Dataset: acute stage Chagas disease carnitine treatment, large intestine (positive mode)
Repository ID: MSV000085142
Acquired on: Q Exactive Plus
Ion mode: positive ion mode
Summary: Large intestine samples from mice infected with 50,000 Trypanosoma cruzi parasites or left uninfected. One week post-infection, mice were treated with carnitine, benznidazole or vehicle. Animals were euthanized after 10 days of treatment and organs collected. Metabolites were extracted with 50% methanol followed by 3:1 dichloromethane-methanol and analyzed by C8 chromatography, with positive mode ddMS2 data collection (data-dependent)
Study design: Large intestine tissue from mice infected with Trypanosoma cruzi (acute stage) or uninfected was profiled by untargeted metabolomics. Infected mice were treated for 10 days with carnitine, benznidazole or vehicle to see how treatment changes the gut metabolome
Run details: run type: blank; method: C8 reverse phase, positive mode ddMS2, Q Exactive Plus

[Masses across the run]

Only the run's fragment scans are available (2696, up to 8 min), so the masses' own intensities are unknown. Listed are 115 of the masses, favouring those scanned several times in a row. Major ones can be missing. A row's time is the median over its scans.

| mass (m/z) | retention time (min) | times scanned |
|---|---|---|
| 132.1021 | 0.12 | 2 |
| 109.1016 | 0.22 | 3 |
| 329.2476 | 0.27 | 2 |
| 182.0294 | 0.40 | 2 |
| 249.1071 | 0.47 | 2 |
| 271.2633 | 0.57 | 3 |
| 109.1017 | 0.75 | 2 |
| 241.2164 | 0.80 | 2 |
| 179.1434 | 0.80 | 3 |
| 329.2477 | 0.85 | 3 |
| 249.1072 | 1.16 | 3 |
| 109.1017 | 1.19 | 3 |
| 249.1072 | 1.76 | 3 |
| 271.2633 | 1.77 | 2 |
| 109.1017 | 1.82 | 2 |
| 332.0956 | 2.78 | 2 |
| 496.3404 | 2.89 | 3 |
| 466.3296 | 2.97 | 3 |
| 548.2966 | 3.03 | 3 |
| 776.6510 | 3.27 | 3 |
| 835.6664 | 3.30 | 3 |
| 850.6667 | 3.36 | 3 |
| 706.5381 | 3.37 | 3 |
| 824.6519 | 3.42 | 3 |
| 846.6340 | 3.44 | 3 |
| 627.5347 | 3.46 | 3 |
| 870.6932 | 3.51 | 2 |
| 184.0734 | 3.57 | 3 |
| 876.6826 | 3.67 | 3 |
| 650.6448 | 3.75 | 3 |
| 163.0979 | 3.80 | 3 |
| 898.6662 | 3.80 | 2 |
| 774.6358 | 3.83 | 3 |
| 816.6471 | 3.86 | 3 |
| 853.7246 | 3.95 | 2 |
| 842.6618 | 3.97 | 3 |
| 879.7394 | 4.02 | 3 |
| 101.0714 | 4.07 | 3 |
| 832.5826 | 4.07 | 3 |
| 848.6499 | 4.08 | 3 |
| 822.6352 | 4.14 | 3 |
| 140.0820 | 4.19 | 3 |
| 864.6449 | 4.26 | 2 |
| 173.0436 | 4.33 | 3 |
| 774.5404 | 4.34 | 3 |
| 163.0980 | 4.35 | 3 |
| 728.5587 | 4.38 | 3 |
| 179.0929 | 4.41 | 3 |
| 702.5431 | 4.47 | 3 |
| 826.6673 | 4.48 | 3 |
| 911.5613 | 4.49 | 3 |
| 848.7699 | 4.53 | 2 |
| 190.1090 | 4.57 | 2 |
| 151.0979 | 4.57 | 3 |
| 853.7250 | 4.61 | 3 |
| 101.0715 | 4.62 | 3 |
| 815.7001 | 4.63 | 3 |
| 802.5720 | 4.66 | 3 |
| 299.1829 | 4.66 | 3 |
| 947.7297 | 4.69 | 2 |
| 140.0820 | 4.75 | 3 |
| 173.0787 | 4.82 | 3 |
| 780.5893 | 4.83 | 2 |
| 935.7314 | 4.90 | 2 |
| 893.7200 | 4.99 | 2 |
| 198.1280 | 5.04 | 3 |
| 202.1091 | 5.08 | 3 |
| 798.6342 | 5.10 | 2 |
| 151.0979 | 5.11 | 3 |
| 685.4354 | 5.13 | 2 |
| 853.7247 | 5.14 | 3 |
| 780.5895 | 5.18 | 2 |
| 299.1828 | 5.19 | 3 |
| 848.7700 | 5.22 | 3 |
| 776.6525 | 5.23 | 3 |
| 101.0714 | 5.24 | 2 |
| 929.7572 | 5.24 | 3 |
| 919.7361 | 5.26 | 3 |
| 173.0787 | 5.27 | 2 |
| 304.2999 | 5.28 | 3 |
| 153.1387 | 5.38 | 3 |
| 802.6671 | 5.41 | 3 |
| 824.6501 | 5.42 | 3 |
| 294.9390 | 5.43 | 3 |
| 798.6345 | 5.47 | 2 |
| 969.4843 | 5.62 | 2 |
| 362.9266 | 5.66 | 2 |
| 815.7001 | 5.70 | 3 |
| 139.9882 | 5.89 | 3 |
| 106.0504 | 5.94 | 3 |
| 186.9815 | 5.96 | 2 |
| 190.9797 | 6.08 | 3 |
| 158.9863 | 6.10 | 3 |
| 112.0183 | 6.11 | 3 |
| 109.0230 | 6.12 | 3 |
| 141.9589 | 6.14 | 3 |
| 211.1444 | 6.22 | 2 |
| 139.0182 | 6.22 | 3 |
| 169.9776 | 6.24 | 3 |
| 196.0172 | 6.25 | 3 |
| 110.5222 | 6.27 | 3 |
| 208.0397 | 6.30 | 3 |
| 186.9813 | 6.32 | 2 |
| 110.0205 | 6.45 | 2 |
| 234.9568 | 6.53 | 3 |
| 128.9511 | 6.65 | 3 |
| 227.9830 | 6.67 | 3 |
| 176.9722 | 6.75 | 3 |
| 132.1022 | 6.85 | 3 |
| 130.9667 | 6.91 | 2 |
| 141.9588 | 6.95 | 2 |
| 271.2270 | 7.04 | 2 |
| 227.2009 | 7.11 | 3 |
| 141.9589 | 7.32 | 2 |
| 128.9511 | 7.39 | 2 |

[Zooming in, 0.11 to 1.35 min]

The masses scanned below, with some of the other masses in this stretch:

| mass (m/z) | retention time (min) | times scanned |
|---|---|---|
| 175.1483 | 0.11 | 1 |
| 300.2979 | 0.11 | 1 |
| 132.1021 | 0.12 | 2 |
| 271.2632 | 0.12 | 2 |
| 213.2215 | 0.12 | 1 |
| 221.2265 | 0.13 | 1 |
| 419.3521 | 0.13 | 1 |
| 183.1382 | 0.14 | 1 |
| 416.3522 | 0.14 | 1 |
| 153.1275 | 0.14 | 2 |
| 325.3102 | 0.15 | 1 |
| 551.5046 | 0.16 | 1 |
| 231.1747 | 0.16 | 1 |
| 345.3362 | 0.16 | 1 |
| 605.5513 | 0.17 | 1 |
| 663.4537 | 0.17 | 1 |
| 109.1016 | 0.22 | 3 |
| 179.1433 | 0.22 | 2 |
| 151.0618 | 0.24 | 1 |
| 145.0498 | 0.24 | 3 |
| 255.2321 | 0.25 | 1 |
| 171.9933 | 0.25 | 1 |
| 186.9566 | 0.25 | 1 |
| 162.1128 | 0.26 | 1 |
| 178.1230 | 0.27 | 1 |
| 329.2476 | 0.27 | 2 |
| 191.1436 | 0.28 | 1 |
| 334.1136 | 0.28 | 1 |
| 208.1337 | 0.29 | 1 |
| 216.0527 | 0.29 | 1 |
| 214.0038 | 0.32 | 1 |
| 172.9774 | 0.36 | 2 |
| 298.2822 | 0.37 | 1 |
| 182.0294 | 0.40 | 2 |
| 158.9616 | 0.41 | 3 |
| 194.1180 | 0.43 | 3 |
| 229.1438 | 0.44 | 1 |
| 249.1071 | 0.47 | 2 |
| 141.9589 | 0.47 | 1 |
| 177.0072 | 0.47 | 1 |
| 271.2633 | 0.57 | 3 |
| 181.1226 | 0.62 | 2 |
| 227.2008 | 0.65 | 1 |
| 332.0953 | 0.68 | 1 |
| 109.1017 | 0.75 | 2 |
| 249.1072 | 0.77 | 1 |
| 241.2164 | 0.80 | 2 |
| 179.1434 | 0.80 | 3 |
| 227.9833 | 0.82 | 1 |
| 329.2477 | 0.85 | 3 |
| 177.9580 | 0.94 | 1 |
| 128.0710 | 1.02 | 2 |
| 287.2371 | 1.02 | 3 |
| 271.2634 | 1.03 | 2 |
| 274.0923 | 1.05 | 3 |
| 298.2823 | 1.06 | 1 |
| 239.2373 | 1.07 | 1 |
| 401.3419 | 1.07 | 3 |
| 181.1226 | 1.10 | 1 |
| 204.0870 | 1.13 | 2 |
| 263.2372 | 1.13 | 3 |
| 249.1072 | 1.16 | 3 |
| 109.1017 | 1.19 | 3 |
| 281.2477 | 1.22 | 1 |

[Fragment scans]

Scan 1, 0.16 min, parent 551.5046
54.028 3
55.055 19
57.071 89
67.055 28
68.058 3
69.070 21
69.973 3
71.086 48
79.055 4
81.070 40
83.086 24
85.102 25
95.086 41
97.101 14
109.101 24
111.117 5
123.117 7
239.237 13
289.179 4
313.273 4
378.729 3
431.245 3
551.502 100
Assigned ions: 71.086 C5H11+, 57.071 C4H9+. Ion formula probably C35H67O4+.

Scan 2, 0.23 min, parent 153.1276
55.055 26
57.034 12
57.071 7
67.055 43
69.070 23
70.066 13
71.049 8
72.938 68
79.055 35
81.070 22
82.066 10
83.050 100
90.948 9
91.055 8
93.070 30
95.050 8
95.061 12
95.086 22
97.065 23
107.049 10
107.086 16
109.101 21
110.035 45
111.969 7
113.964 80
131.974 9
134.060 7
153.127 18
Losses from the precursor: C2H6O to 107.086, C4H8 to 97.065. Small ions: 97.065 C6H9O+, 93.070 C7H9+, 83.050 C5H7O+, 79.055 C6H7+, 67.055 C5H7+. Formula: undetermined. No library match.

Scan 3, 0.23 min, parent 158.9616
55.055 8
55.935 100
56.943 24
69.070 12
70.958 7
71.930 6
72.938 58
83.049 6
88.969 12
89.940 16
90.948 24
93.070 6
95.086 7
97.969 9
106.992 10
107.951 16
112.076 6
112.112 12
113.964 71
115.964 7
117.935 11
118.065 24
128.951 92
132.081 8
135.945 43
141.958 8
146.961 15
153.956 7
Likely salt cluster ion. Confidence 0.80.

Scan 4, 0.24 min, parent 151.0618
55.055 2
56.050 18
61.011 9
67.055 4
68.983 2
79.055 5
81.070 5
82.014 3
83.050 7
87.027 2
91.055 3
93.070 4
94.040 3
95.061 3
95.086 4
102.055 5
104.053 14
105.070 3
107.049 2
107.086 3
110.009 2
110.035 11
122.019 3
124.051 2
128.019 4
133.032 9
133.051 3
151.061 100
Losses from the precursor: H2O to 133.051, HCN to 124.051. Fragment formulas: 110.035 C4H4N3O+, 56.050 C3H6N+. The ion is C6H7N4O+.

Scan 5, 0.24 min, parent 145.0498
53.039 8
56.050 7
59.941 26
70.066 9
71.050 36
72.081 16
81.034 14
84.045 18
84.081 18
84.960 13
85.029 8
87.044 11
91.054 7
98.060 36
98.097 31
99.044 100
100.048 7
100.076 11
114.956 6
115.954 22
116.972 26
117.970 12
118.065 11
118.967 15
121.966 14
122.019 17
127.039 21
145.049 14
Losses from the precursor: H2O to 127.039, CH2O2 to 99.044, CH2O2 + H2O to 81.034, C2H2O3 to 71.050. Small ions: 127.039 C6H7O3+, 99.044 C5H7O2+, 84.045 C4H6NO+, 81.034 C5H5O+, 71.050 C4H7O+. Formula: undetermined. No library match.

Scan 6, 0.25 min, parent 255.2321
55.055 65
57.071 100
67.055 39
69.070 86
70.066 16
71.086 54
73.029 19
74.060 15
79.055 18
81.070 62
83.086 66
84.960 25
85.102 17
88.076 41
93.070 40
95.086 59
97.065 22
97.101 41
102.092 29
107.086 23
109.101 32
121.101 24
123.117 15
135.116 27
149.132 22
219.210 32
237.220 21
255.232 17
Losses from the precursor: 2 H2O to 219.210. Small ions: 83.086 C6H11+, 81.070 C6H9+, 69.070 C5H9+, 57.071 C4H9+, 55.055 C4H7+. Formula: undetermined. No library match.

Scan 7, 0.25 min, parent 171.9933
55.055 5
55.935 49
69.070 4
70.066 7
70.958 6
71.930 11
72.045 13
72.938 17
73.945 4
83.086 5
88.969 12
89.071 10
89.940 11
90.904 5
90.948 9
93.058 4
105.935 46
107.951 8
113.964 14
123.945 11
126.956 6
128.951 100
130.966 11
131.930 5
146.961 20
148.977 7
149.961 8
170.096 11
Likely inorganic or metal-containing ion. Confidence 0.80.

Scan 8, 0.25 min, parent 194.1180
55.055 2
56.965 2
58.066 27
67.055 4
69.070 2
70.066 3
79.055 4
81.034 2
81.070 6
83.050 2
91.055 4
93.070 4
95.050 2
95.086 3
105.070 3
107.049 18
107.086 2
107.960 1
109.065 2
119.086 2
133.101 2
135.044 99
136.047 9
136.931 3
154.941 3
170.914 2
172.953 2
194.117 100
Losses from the precursor: C3H9N to 135.044. Tentatively (4-carboxyphenyl)methyl-trimethylazanium, C[N+](C)(C)Cc1ccc(C(=O)O)cc1 or a related isomer (C11H16NO2, [M]+). Confidence 0.51.
Possible structures for C11H16NO2 [M]+ (probability): (4-carboxyphenyl)methyl-trimethylazanium, C[N+](C)(C)Cc1ccc(C(=O)O)cc1, p=0.33; (3-carboxyphenyl)methyl-trimethylazanium, C[N+](C)(C)Cc1cccc(C(=O)O)c1, p=0.06; none of these, p=0.61

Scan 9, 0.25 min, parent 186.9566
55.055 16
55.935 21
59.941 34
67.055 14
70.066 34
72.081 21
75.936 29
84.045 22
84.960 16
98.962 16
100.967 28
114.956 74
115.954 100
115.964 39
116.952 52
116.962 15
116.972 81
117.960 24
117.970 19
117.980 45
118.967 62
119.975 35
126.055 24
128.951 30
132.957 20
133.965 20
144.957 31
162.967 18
Likely inorganic or metal-containing ion. Confidence 0.80.

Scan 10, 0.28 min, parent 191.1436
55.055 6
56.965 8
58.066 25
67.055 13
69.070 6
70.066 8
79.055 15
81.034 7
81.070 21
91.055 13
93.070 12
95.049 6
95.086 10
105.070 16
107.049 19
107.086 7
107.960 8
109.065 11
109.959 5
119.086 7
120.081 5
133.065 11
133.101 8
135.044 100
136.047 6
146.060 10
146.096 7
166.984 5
Ion formula probably C13H19O+. This ion alone may not settle the call. Confidence 0.87.

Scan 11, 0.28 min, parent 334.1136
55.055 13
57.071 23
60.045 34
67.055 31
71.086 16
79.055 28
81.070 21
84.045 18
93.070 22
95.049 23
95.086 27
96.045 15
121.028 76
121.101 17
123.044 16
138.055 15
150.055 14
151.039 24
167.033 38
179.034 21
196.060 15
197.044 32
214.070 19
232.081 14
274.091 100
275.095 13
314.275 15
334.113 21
Fragments: 197.044 C9H9O5+, 167.033 C8H7O4+, 121.028 C7H5O2+, 60.045 C2H6NO+. The ion is C13H20NO9+. Confidence 0.99.

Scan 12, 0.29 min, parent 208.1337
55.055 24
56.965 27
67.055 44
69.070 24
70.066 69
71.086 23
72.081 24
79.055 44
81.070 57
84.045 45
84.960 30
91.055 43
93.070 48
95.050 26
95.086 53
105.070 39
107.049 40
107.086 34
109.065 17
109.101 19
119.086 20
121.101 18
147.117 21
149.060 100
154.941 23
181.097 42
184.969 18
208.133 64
Losses from the precursor: C3H9N to 149.060. Fragments: 149.060 C9H9O2+, 70.066 C4H8N+. Ion formula probably C12H18NO2+. Confidence 0.80.

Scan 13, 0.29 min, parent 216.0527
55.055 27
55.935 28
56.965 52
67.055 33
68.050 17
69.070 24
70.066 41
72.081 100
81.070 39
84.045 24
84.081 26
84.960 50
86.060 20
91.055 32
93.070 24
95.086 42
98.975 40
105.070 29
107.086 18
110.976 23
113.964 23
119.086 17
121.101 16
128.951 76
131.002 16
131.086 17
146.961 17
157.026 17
Small ions: 81.070 C6H9+, 72.081 C4H10N+, 70.066 C4H8N+, 67.055 C5H7+, 55.055 C4H7+. Formula: undetermined. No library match.

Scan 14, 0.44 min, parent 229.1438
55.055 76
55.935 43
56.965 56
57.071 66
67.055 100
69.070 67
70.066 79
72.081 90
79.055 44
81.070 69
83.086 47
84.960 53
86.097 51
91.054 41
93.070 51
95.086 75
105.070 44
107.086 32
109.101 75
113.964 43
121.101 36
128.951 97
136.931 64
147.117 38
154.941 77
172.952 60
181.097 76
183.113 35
Losses from the precursor: C6H10O4 to 83.086. Small ions: 109.101 C8H13+, 72.081 C4H10N+, 70.066 C4H8N+, 67.055 C5H7+, 55.055 C4H7+. Formula: undetermined. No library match.

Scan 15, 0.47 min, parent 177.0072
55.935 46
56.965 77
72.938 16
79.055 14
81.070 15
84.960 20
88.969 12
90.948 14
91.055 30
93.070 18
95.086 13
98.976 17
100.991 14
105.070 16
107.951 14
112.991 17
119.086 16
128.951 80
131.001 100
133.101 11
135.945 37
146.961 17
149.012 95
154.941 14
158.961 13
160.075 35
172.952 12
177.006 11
Likely iron adduct ion: FeC2H9N4O2+. This scan alone may not settle the call. Confidence 0.90.

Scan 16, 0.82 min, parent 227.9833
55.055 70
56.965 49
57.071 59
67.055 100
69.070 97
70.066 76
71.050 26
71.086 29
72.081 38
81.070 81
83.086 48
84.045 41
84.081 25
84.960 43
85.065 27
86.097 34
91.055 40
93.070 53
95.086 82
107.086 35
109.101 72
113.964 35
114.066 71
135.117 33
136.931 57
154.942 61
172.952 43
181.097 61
Likely inorganic or metal-containing ion. This scan alone may not settle the call. Confidence 0.78.

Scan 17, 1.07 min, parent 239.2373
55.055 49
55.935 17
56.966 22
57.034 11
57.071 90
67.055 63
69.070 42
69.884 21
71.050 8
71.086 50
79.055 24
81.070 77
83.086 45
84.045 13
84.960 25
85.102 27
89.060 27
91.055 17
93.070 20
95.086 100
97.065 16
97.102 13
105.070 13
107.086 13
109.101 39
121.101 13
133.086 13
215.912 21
Assigned product ions: 95.086 C7H11+, 57.071 C4H9+. The ion is C16H31O+. Confidence 0.99.
Possible structures (probability): hexadec-1-yn-3-ol, C#CC(O)CCCCCCCCCCCCC as [M+H]+, p=0.08; Palmitic acid, CCCCCCCCCCCCCCCC(=O)O as [M+H-H2O]+, p=0.06; none of these, p=0.86

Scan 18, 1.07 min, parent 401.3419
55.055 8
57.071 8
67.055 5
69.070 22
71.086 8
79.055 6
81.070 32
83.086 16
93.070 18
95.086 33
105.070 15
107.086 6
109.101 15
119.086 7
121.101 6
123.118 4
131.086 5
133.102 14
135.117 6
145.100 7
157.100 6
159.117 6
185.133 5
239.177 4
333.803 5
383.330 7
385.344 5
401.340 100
Assigned product ions: 105.070 C8H9+, 95.086 C7H11+, 93.070 C7H9+, 83.086 C6H11+, 81.070 C6H9+, 69.070 C5H9+. Likely formula C27H44O2 ([M+H]+, ion C27H45O2+). Confidence 0.89. Class: Steroids and steroid derivatives.

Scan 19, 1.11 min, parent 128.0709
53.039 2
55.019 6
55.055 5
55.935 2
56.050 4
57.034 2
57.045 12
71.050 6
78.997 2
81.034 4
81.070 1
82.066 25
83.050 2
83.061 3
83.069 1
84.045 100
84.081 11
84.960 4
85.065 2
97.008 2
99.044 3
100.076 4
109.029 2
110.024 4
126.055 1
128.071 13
Level 3: related to the [M+H-H2O]+ ion of 5-aminopentanoate, NCCCCC(=O)O, with +CO (+27.9949 Da). Ion formula C6H10NO2+. Treat the relationship as a lead only.

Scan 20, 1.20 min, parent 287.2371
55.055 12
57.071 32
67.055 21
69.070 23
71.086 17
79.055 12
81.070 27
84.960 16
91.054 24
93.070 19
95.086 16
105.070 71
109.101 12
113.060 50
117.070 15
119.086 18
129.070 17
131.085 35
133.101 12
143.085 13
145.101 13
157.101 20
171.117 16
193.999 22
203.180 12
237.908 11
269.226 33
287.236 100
The ion is C20H31O+. Confidence 1.00.

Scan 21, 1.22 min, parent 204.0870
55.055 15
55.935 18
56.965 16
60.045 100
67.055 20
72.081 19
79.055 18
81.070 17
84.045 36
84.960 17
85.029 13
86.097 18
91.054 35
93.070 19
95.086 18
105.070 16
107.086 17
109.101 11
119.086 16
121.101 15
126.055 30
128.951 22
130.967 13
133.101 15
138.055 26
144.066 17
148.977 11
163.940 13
The ion is C8H14NO5+. Confidence 0.99.

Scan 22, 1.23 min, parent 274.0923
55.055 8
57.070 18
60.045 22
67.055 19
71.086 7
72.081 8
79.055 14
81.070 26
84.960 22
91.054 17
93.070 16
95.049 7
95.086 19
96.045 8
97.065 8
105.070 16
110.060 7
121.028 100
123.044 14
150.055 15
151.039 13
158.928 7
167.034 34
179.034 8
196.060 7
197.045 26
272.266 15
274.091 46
Assigned ions: 197.045 C9H9O5+, 167.034 C8H7O4+, 121.028 C7H5O2+. The ion is C11H16NO7+. Confidence 1.00.

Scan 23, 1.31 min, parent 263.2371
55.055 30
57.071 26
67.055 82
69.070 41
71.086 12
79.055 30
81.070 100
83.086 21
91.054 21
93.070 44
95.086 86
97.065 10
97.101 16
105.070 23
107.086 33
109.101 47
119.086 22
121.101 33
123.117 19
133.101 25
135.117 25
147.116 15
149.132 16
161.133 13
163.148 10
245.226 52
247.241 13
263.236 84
The ion is C18H31O+. Confidence 1.00. Class: Fatty Acyls.

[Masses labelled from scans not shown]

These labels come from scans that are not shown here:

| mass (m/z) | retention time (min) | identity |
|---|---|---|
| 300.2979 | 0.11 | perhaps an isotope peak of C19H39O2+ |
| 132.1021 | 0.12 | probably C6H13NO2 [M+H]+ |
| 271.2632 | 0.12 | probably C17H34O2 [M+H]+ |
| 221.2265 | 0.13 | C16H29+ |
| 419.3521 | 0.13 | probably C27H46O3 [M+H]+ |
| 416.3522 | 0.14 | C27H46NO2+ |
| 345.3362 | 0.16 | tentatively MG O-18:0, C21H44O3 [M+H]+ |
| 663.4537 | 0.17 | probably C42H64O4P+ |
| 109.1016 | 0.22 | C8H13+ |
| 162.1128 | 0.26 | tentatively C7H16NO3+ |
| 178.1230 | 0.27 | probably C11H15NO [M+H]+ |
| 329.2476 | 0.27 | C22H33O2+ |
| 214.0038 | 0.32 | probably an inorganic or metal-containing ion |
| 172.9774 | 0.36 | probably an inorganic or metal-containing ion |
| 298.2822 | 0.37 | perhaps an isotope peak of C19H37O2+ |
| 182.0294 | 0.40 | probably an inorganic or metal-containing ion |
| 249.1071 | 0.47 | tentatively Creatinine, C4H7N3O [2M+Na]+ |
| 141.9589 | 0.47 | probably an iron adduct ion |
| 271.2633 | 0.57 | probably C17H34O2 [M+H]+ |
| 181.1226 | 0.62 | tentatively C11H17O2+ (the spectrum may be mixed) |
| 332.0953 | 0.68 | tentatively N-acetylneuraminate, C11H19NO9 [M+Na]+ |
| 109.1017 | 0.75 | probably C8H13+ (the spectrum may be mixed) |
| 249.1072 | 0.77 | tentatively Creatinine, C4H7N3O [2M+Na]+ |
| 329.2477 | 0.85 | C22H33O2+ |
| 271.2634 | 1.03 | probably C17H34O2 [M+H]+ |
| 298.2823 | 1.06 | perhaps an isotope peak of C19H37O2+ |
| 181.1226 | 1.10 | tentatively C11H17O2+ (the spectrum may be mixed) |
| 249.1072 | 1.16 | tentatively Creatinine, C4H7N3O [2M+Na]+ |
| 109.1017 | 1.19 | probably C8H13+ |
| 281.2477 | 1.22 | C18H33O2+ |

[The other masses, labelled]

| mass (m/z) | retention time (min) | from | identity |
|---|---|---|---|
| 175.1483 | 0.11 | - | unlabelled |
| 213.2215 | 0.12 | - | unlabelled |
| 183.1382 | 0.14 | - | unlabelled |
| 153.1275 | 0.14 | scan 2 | unlabelled |
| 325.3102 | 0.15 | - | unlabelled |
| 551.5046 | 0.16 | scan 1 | tentatively C35H67O4+ |
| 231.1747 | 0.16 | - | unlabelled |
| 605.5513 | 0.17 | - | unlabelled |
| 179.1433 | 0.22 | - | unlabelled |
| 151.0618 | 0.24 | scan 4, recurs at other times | probably C6H7N4O+ (perhaps background, or a peak's tail) |
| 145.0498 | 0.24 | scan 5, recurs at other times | unlabelled (perhaps background, or a peak's tail) |
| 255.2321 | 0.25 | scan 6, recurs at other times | unlabelled (perhaps background, or a peak's tail) |
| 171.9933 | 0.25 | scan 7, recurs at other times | probably an inorganic or metal-containing ion (perhaps background, or a peak's tail) |
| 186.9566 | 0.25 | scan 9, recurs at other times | probably an inorganic or metal-containing ion (perhaps background, or a peak's tail) |
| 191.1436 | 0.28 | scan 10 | tentatively C13H19O+ |
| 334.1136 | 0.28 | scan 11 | C13H20NO9+ |
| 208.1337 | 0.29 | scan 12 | tentatively C12H18NO2+ |
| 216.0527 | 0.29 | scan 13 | unlabelled |
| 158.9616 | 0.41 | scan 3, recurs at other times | probably a salt cluster ion (perhaps background, or a peak's tail) |
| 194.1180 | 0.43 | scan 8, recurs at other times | tentatively (4-carboxyphenyl)methyl-trimethylazanium or an isomer, C11H16NO2 [M]+, usually a lab contaminant (perhaps background, or a peak's tail) |
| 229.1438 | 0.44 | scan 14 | unlabelled |
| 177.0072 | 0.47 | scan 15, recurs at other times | probably an iron adduct ion (perhaps background, or a peak's tail) |
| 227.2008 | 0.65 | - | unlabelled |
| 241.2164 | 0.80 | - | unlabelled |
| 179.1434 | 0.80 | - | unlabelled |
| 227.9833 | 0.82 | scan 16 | probably an inorganic or metal-containing ion |
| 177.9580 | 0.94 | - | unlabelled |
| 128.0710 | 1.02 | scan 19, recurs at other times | C6H10NO2+ (perhaps background, or a peak's tail) |
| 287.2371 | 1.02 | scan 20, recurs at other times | C20H31O+ (perhaps background, or a peak's tail) |
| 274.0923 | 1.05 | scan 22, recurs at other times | C11H16NO7+ (perhaps background, or a peak's tail) |
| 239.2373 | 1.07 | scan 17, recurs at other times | C16H31O+ (perhaps background, or a peak's tail) |
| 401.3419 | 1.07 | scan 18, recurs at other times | probably C27H44O2 [M+H]+ (perhaps background, or a peak's tail) |
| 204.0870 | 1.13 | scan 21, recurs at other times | C8H14NO5+ (perhaps background, or a peak's tail) |
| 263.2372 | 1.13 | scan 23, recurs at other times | C18H31O+ (perhaps background, or a peak's tail) |